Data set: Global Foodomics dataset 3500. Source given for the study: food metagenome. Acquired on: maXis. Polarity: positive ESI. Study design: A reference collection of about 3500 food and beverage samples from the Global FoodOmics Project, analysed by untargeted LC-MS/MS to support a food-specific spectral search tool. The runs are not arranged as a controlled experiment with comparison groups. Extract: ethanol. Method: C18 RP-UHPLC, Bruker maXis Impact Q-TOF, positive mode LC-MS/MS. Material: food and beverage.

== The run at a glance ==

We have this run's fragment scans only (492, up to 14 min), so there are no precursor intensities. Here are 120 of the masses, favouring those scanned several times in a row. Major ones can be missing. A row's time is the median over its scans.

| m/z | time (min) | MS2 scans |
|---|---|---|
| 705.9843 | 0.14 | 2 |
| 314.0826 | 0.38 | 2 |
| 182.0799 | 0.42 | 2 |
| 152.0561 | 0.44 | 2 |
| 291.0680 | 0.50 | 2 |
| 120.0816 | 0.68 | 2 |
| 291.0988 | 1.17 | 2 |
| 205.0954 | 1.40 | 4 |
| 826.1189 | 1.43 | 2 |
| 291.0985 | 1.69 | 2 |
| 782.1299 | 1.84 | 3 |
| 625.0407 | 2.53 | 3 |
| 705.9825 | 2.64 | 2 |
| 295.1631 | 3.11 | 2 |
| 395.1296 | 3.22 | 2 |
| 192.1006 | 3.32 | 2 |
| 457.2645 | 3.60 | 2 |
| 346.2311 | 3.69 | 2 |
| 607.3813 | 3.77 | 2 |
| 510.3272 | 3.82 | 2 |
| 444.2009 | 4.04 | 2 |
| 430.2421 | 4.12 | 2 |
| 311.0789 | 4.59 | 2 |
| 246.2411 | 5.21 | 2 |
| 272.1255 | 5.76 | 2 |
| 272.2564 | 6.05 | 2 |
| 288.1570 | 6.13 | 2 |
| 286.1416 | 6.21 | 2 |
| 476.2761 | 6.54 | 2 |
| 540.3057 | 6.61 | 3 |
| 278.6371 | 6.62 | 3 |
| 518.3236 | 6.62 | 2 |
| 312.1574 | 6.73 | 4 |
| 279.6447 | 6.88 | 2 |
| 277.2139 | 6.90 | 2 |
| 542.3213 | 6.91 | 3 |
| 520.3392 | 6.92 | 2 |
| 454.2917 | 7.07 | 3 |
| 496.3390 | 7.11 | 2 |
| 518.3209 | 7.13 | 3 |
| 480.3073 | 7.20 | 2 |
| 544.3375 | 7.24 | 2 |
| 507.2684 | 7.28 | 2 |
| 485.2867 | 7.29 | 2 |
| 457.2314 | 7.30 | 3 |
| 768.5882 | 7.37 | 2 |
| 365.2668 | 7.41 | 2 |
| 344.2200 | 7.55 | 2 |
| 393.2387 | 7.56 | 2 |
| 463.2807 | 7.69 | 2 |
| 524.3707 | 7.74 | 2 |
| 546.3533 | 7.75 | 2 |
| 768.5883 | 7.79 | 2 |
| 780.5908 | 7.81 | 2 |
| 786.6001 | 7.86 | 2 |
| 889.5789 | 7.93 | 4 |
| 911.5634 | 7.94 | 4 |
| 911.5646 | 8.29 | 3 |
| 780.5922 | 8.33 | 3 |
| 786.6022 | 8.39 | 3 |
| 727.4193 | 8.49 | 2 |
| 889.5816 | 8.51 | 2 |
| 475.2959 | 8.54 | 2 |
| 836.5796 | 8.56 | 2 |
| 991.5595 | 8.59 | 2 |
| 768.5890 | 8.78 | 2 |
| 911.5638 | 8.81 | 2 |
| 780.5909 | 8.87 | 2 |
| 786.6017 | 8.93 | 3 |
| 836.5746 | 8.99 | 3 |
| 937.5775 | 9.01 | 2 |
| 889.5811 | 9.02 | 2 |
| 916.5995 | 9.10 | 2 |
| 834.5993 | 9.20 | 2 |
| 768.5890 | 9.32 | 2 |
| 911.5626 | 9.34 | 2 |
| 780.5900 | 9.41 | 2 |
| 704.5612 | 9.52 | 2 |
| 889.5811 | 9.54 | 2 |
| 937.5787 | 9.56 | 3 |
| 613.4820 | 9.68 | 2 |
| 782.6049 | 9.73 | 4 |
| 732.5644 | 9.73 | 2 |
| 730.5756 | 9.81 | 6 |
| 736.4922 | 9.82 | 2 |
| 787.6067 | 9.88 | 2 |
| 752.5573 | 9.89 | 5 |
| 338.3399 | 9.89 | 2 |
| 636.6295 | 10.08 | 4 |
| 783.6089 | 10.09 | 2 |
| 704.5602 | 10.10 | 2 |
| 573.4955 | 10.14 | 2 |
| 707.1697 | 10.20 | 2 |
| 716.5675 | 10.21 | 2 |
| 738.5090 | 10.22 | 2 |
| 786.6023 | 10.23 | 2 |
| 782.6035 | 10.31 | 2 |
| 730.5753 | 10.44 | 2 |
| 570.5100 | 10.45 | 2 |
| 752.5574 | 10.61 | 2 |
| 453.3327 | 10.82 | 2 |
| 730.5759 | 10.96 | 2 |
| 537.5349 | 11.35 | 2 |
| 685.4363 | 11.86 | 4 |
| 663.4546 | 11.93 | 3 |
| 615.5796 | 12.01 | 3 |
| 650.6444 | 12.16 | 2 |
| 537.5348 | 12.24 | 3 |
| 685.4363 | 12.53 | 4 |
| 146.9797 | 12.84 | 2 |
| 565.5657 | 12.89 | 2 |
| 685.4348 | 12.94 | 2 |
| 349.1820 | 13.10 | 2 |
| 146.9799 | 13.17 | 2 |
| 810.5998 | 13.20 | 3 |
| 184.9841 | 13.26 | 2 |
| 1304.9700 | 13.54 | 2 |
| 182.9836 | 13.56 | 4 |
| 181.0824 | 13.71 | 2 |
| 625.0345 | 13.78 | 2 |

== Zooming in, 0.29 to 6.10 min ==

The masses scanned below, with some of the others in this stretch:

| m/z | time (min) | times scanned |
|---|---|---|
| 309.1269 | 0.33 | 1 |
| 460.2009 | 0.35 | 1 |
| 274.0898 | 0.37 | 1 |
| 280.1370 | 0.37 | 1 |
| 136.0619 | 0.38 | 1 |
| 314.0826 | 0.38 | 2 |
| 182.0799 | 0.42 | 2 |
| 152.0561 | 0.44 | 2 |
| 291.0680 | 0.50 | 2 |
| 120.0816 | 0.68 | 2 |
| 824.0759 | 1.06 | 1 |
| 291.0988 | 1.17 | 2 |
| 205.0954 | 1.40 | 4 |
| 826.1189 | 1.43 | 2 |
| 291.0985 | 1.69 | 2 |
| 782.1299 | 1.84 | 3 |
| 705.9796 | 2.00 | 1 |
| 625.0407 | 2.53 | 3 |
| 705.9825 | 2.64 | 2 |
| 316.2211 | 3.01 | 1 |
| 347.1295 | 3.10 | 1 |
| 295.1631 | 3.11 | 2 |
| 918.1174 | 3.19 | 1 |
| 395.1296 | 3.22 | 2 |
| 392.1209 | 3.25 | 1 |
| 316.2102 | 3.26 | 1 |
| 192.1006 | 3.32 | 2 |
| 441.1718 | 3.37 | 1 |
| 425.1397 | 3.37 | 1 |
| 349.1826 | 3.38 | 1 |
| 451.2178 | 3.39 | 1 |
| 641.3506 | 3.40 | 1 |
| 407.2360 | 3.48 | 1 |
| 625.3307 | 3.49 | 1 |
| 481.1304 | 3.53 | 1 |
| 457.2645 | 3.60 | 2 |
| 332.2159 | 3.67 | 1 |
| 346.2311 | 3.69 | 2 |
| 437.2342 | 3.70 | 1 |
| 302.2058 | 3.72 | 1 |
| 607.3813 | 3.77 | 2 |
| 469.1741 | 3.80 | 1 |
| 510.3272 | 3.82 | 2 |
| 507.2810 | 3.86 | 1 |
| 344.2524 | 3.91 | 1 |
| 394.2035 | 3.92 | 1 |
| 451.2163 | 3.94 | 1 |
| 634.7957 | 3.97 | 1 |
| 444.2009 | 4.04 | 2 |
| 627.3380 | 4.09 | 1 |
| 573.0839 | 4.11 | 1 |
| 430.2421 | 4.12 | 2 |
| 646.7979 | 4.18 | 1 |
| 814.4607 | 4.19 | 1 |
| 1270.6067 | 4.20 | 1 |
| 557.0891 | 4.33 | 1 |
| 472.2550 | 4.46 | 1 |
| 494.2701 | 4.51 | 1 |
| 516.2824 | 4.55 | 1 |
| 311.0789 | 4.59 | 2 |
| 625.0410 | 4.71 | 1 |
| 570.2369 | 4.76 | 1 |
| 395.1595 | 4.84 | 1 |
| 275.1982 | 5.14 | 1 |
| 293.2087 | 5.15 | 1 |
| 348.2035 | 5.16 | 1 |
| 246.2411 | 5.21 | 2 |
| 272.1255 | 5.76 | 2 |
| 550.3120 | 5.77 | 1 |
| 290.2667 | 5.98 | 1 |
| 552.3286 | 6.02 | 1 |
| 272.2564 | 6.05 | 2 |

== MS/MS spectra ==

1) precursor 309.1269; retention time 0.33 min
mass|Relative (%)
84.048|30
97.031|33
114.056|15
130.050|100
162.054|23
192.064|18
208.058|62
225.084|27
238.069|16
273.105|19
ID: Precursor loses 2 H2O to 273.105. [M+H]+ of C11H20N2O8; best candidate, uncertain: NC(=O)CCC(NCC(=O)C(O)C(O)C(O)CO)C(=O)O. (p = 0.54). Likely class: Carboxylic acids and derivatives.
Candidates for C11H20N2O8 [M+H]+, with the chance of each:
- NC(=O)CCC(NCC(=O)C(O)C(O)C(O)CO)C(=O)O: 0.54
- something else: 0.46

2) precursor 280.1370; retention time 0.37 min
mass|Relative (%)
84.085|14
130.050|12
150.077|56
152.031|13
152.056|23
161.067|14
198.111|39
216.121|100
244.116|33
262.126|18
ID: Ion C11H22NO7+, likely [M+H]+ of C11H21NO7; structure open. (p = 0.95). Likely class: Carboxylic acids and derivatives.
Candidates for C11H21NO7 [M+H]+, with the chance of each:
- N-(1-Deoxy-1-fructosyl)valine, CC(C)C(NCC1(O)OC(CO)C(O)C1O)C(=O)O: 0.09
- CC(C)C(NCC(=O)C(O)C(O)C(O)CO)C(=O)O: 0.08
- CC(C)C(NC(C=O)C(O)C(O)C(O)CO)C(=O)O: 0.07
- N-(1-deoxy-fructopyranos-1-yl)-valine betaine, CC(C)C(NCC1(O)OCC(O)C(O)C1O)C(=O)O: 0.06
- something else: 0.70

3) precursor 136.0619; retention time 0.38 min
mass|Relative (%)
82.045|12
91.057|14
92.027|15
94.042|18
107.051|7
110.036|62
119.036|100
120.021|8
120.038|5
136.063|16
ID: Precursor loses NH3 to 119.036. Composition C5H6N5+; not identified further. This scan alone may not settle the call. Some main peaks are unassigned, so the spectrum may be mixed.

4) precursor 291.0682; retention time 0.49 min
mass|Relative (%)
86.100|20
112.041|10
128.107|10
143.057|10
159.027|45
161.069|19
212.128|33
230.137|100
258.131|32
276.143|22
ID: Precursor loses C5H8O4 to 159.027. Composition C10H12N4NaO5+; not identified further. Some main peaks are unassigned, so the spectrum may be mixed.

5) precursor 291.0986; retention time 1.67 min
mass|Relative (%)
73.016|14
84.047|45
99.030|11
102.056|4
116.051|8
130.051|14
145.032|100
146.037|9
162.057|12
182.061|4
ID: Precursor loses C5H7NO3 to 162.057. [M+H]+ of C11H18N2O5S; best candidate, uncertain: CC=CSCC(NC(=O)CCC(N)C(=O)O)C(=O)O. (p = 0.64). Likely class: Carboxylic acids and derivatives.
Candidates for C11H18N2O5S [M+H]+, with the chance of each:
- CC=CSCC(NC(=O)CCC(N)C(=O)O)C(=O)O: 0.64
- something else: 0.36

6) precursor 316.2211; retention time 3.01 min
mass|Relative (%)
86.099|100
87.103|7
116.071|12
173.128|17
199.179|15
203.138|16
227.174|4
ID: Ion C15H30N3O4+, likely [M+H]+ of C15H29N3O4; structure open. Some main peaks are unassigned, so the spectrum may be mixed.

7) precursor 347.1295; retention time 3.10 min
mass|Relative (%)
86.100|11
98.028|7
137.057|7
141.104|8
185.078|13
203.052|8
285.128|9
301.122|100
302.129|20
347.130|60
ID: Precursor loses C6H10O5 to 185.078. By mass alone: 141.104 C7H13N2O+. No confident formula. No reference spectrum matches.

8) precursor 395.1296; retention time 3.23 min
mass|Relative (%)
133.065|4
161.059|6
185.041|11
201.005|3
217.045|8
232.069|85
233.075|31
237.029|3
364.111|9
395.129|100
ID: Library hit: Syringin; C17H24O9; [M+Na]+; COc1cc(C=CCO)cc(OC)c1OC1OC(CO)C(O)C(O)C1O. Isomers are not excluded. (Organooxygen compounds)

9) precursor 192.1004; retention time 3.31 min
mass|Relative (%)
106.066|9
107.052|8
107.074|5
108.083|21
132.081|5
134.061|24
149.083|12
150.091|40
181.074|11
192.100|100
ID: Composition C11H14NO2+; not identified further. (p = 1.00) Likely class: Pyridines and derivatives.

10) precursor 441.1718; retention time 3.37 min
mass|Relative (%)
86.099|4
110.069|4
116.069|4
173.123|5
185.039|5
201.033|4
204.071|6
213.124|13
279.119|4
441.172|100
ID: Precursor loses C6H10O5 to 279.119. Best ion formula, uncertain: C19H30NaO10+. This ion alone may not settle the call. (p = 0.89)

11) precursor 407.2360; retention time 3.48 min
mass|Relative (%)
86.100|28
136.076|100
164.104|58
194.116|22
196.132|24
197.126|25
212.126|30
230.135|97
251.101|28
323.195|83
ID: No confident formula. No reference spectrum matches.

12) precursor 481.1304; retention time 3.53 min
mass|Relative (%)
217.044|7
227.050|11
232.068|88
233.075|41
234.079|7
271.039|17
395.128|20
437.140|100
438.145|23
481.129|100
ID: Ion C20H26NaO12+, likely [M+Na]+ of C20H26O12; structure open. (p = 0.95). Likely class: Organooxygen compounds.
Candidates for C20H26O12 [M+Na]+, with the chance of each:
- COc1cc(C=CCO)cc(OC)c1OC1OC(COC(=O)CC(=O)O)C(O)C(O)C1O (in silico): 0.20
- something else: 0.80

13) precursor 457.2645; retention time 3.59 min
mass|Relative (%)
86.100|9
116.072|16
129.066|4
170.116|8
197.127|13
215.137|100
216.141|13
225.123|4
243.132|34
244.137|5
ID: Composition C21H37N4O7+; not identified further. (p = 0.92) Likely class: Carboxylic acids and derivatives.

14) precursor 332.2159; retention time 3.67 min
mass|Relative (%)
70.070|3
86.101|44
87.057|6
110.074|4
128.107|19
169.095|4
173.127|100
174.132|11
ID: Ion C15H30N3O5+, likely [M+H]+ of C15H29N3O5; structure open. (p = 0.97). Likely class: Carboxylic acids and derivatives.
Candidates for C15H29N3O5 [M+H]+, with the chance of each:
- Ser-Ile-Ile, CCC(C)C(NC(=O)C(NC(=O)C(N)CO)C(C)CC)C(=O)O: 0.16
- Ser-Ile-Leu, CCC(C)C(NC(=O)C(N)CO)C(=O)NC(CC(C)C)C(=O)O: 0.10
- Ser-Leu-Leu, CC(C)CC(NC(=O)C(CC(C)C)NC(=O)C(N)CO)C(=O)O: 0.04
- Ser-Leu-Ile, CCC(C)C(NC(=O)C(CC(C)C)NC(=O)C(N)CO)C(=O)O: 0.04
- something else: 0.66

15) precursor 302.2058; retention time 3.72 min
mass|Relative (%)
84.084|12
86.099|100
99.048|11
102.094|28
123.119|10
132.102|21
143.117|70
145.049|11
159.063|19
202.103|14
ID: Best ion formula, uncertain: C14H28N3O4+. This scan alone may not settle the call. Some main peaks are unassigned, so the spectrum may be mixed.

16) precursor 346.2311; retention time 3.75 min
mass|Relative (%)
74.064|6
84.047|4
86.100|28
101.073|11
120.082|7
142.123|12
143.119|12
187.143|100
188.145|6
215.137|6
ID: Ion C16H32N3O5+, likely [M+H]+ of C16H31N3O5; structure open. (p = 0.98). Likely class: Polypeptides.
Candidates for C16H31N3O5 [M+H]+, with the chance of each:
- Thr-Ile-Leu, CCC(C)C(NC(=O)C(N)C(C)O)C(=O)NC(CC(C)C)C(=O)O: 0.10
- Thr-Ile-Ile, CCC(C)C(NC(=O)C(NC(=O)C(N)C(C)O)C(C)CC)C(=O)O: 0.08
- Thr-Leu-Ile, CCC(C)C(NC(=O)C(CC(C)C)NC(=O)C(N)C(C)O)C(=O)O: 0.05
- Thr-Leu-Leu, CC(C)CC(NC(=O)C(CC(C)C)NC(=O)C(N)C(C)O)C(=O)O: 0.04
- something else: 0.73

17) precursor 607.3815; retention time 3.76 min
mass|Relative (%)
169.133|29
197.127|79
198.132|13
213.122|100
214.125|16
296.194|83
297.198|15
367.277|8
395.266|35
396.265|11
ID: Tentatively CC(C)C(NC(=O)C1CCCN1)C(=O)NC(C(=O)NC(C(=O)N1CCCC1C(=O)N1CCCC1C(=O)O)C(C)C)C(C)C or a related isomer (C30H50N6O7, [M+H]+). (p = 0.64) Likely class: Polypeptides.

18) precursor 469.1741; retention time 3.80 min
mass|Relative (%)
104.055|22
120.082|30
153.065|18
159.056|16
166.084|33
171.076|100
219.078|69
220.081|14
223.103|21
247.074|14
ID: Best ion formula, uncertain: C21H29N2O10+. This scan alone may not settle the call. (p = 0.72)

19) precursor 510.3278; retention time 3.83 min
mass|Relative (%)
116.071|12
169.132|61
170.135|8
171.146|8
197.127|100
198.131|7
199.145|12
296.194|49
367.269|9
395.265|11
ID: Ion C25H44N5O6+, likely [M+H]+ of C25H43N5O6; structure open. (p = 0.98). Likely class: Polypeptides.
Candidates for C25H43N5O6 [M+H]+, with the chance of each:
- CC(C)C(NC(=O)C1CCCN1)C(=O)NC(C(=O)NC(C(=O)N1CCCC1C(=O)O)C(C)C)C(C)C (in silico): 0.16
- CC(C)C(N)C(=O)NC(C(=O)N1CCCC1C(=O)NC(C(=O)N1CCCC1C(=O)O)C(C)C)C(C)C: 0.08
- CC(C)C(N)C(=O)NC(C(=O)NC(C(=O)N1CCCC1C(=O)N1CCCC1C(=O)O)C(C)C)C(C)C: 0.07
- something else: 0.69

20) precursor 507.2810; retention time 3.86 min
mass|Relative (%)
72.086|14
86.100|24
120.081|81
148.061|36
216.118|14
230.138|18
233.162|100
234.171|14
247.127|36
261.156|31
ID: Ion C25H39N4O7+, likely [M+H]+ of C25H38N4O7; structure open. (p = 0.88). Likely class: Polypeptides. This scan alone may not settle the call.
Candidates for C25H38N4O7 [M+H]+, with the chance of each:
- CC(C)CC(NC(=O)C(NC(=O)C(N)Cc1ccccc1)C(C)C)C(=O)NC(CCC(=O)O)C(=O)O (in silico): 0.14
- CCC(C)C(NC(=O)C(NC(=O)C(N)Cc1ccccc1)C(C)C)C(=O)NC(CCC(=O)O)C(=O)O (in silico): 0.03
- something else: 0.83

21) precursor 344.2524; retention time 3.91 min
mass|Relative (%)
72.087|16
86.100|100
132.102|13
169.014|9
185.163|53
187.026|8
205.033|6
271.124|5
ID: Ion C17H34N3O4+, likely [M+H]+ of C17H33N3O4; structure open. Some main peaks are unassigned, so the spectrum may be mixed.

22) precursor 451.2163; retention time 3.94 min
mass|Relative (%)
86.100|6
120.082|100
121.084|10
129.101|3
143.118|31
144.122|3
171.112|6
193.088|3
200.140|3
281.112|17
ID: Ion C21H31N4O7+, likely [M+H]+ of C21H30N4O7; structure open. (p = 0.98) Likely class: Polypeptides.

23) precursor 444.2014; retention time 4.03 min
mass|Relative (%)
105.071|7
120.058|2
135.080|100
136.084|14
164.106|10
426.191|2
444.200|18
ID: No confident formula. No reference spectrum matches.

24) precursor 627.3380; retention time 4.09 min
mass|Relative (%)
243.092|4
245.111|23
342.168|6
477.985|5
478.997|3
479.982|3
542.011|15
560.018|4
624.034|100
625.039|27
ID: Ion C30H52NaO12+, likely [M+Na]+ of C30H52O12; structure open. Some main peaks are unassigned, so the spectrum may be mixed.

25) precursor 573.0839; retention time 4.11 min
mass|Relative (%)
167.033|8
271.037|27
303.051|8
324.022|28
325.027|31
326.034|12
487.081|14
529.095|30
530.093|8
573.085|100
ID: Formula C24H22O15, ion [M+Na]+. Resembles Quercetin 3-O-malonylglucoside (O1C(COC(=O)CC(=O)O)C(O)C(O)C(O)C1Oc1c(-c2ccc(O)c(O)c2)oc2cc(O)cc(O)c2c1=O) but not peak for peak; possibly an isomer. (Flavonoids)

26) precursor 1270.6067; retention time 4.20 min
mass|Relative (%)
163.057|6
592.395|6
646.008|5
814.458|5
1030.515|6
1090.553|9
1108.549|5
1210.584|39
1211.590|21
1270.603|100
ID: Precursor loses C2H4O2 to 1210.584, C6H10O5 to 1108.549, C6H12O6 to 1090.553. Ion C58H96NO29+, likely [M+H]+ of C58H95NO29; structure open. (p = 0.83). Likely class: Steroids and steroid derivatives.
Candidates for C58H95NO29 [M+H]+, with the chance of each:
- Esculeoside A, CC(=O)OC1CC(COC2OC(CO)C(O)C(O)C2O)CNC12OC1CC3C4CCC5CC(OC6OC(CO)C(OC7OC(CO)C(O)C(OC8OCC(O)C(O)C8O)C7OC7OC(CO)C(O)C(O)C7O)C(O)C6O)CCC5(C)C4CCC3(C)C1C2C: 0.47
- CC(=O)OC1C(OC2OC(CO)C(O)C(O)C2O)C(C)CNC12OC1CC3C4CCC5CC(OC6OC(CO)C(OC7OC(CO)C(O)C(OC8OCC(O)C(O)C8O)C7OC7OC(CO)C(O)C(O)C7O)C(O)C6O)CCC5(C)C4CCC3(C)C1C2C: 0.09
- CC(=O)OC1CC(COC2OC(CO)C(O)C(O)C2O)CNC12OC1CC3C4CCC5CC(OC6OC(CO)C(OC7OC(CO)C(OC8OCC(O)C(O)C8O)C(O)C7OC7OC(CO)C(O)C(O)C7O)C(O)C6O)CCC5(C)C4CCC3(C)C1C2C: 0.09
- CC(=O)OC1CC(COC2OC(CO)C(O)C(O)C2O)CNC12OC1CC3C4CCC5CC(OC6OC(CO)C(OC7OC(CO)C(O)C(O)C7OC7OC(CO)C(O)C(OC8OCC(O)C(O)C8O)C7O)C(O)C6O)CCC5(C)C4CCC3(C)C1C2C: 0.06
- something else: 0.29

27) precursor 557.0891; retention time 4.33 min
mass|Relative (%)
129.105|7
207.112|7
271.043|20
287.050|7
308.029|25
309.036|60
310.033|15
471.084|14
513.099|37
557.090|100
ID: Ion C24H22NaO14+, likely [M+Na]+ of C24H22O14; structure open. (p = 0.96). Likely class: Flavonoids.
Candidates for C24H22O14 [M+Na]+, with the chance of each:
- UNII-Y21Y84KXUM, O=C(O)CC(=O)OCC1OC(Oc2c(-c3ccc(O)cc3)oc3cc(O)cc(O)c3c2=O)C(O)C(O)C1O: 0.49
- O=C(O)CC(=O)OC1C(O)C(CO)OC(Oc2c(-c3ccc(O)cc3)oc3cc(O)cc(O)c3c2=O)C1O: 0.13
- O=C(O)CC(=O)OC1C(CO)OC(Oc2c(-c3ccc(O)cc3)oc3cc(O)cc(O)c3c2=O)C(O)C1O: 0.11
- something else: 0.27

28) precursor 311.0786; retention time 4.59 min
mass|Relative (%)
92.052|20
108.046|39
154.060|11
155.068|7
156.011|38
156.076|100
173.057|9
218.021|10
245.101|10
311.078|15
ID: [M+H]+ of C12H14N4O4S, probably Sulfadimethoxine, COc1cc(NS(=O)(=O)c2ccc(N)cc2)nc(OC)n1. (p = 0.79). Likely class: Benzene and substituted derivatives.
Candidates for C12H14N4O4S [M+H]+, with the chance of each:
- Sulfadimethoxine, COc1cc(NS(=O)(=O)c2ccc(N)cc2)nc(OC)n1: 0.79
- sulphamoprine, COc1cc(OC)nc(NS(=O)(=O)c2ccc(N)cc2)n1: 0.09
- Sulfadoxine, COc1ncnc(NS(=O)(=O)c2ccc(N)cc2)c1OC: 0.05
- something else: 0.07

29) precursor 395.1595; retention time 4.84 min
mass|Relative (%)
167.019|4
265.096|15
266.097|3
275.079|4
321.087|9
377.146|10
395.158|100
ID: Best ion formula, uncertain: C22H23N2O5+. (p = 0.71)

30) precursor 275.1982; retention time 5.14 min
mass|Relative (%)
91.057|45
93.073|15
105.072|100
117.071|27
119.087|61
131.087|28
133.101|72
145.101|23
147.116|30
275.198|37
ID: Composition C18H27O2+; not identified further. (p = 1.00) Likely class: Fatty Acyls.

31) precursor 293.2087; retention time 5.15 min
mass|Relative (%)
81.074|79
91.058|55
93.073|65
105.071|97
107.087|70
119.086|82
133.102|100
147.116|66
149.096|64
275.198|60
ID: Best ion formula, uncertain: C18H29O3+. (p = 0.80)

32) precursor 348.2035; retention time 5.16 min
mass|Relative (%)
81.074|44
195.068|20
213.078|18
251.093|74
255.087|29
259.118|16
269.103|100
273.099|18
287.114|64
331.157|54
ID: Likely metal adduct ion. (p = 0.51)

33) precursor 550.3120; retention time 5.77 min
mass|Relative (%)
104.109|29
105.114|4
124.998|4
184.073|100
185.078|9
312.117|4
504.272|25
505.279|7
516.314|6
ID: Precursor loses C2H6O to 504.272. Ion C26H49NO9P+, likely [M+H]+ of C26H48NO9P; structure open. (p = 0.85) Likely class: Glycerophospholipids.

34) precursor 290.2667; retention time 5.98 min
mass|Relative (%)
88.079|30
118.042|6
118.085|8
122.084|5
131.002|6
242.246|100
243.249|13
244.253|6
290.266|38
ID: Best ion formula, uncertain: C16H36NO3+. This scan alone may not settle the call. (p = 0.80)

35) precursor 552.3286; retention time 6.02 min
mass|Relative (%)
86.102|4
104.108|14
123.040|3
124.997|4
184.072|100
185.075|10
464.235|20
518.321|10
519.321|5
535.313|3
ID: A weak lead: LPC 18:2;O2, C26H50NO9P, [M+H]+. (p = 0.88)

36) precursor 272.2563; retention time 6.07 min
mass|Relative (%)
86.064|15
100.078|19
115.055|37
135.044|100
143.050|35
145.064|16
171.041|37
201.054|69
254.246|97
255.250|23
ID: Precursor loses H2O to 254.246. Composition C16H34NO2+; not identified further.

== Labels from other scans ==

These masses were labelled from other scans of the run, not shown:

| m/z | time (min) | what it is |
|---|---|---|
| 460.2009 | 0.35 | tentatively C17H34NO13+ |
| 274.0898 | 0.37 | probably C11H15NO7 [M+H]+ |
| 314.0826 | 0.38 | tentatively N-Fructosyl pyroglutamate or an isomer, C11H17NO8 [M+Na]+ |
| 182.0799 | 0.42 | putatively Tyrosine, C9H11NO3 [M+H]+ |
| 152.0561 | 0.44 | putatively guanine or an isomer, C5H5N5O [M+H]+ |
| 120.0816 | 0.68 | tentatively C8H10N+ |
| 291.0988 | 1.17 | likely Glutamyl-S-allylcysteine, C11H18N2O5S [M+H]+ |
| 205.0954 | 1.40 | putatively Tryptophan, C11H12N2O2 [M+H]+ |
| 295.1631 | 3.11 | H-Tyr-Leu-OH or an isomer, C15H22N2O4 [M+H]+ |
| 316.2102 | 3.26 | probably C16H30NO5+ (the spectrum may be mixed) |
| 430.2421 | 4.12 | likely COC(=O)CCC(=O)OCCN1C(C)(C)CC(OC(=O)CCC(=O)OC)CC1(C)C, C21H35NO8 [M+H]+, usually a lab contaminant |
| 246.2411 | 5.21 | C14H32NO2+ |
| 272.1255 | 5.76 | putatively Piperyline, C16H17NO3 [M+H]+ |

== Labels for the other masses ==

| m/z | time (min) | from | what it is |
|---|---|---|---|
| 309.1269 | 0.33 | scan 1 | tentatively NC(=O)CCC(NCC(=O)C(O)C(O)C(O)CO)C(=O)O, C11H20N2O8 [M+H]+ |
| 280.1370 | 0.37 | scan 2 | probably C11H21NO7 [M+H]+ |
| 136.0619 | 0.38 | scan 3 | probably C5H6N5+ (the spectrum may be mixed) |
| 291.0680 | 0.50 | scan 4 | probably C10H12N4NaO5+ (the spectrum may be mixed) |
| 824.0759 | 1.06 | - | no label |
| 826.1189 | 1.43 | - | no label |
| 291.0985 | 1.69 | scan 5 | tentatively CC=CSCC(NC(=O)CCC(N)C(=O)O)C(=O)O, C11H18N2O5S [M+H]+ |
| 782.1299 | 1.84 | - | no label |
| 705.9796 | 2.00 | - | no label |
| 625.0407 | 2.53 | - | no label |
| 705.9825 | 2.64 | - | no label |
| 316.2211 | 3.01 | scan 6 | probably C15H29N3O4 [M+H]+ (the spectrum may be mixed) |
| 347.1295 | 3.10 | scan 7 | no label |
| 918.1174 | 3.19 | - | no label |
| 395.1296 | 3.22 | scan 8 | putatively Syringin or an isomer, C17H24O9 [M+Na]+ |
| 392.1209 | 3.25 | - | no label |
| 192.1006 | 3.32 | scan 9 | C11H14NO2+ |
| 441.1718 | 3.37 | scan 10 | tentatively C19H30NaO10+ |
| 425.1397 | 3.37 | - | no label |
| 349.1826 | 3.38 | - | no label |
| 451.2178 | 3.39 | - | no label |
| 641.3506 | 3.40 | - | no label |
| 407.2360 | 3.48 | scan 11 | no label |
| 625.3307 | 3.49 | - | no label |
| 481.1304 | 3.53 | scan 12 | probably C20H26O12 [M+Na]+ |
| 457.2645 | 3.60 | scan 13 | C21H37N4O7+ |
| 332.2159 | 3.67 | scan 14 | probably C15H29N3O5 [M+H]+ |
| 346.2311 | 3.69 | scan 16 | probably C16H31N3O5 [M+H]+ |
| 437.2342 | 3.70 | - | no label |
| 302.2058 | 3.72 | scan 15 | tentatively C14H28N3O4+ (the spectrum may be mixed) |
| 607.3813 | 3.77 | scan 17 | tentatively CC(C)C(NC(=O)C1CCCN1)C(=O)NC(C(=O)NC(C(=O)N1CCCC1C(=O)N1CCCC1C(=O)O)C(C)C)C(C)C or an isomer, C30H50N6O7 [M+H]+ |
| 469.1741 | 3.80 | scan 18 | tentatively C21H29N2O10+ |
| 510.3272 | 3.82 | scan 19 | probably C25H43N5O6 [M+H]+ |
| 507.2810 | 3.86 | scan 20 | probably C25H38N4O7 [M+H]+ |
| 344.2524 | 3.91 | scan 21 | probably C17H33N3O4 [M+H]+ (the spectrum may be mixed) |
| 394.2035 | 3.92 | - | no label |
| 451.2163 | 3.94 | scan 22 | probably C21H30N4O7 [M+H]+ |
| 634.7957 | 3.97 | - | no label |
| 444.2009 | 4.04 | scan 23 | no label |
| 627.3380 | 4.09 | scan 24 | probably C30H52O12 [M+Na]+ (the spectrum may be mixed) |
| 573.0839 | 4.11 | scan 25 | tentatively Quercetin 3-O-malonylglucoside or an isomer, C24H22O15 [M+Na]+ |
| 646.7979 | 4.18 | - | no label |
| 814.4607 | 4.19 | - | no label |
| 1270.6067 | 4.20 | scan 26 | probably C58H95NO29 [M+H]+ |
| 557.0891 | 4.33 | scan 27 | probably C24H22O14 [M+Na]+ |
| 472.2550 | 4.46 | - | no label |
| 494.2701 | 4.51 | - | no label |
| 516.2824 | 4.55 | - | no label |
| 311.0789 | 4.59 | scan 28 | likely Sulfadimethoxine, C12H14N4O4S [M+H]+, often an added standard |
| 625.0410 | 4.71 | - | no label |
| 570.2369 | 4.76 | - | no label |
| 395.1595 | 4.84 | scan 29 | tentatively C22H23N2O5+ |
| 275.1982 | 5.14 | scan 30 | C18H27O2+ |
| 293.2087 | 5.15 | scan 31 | tentatively C18H29O3+ |
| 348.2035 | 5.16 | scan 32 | probably a metal adduct ion |
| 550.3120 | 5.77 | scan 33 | probably C26H48NO9P [M+H]+ |
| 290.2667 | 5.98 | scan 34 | tentatively C16H36NO3+ |
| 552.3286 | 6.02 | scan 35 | tentatively LPC 18:2;O2, C26H50NO9P [M+H]+ |
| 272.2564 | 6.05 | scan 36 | probably C16H34NO2+ |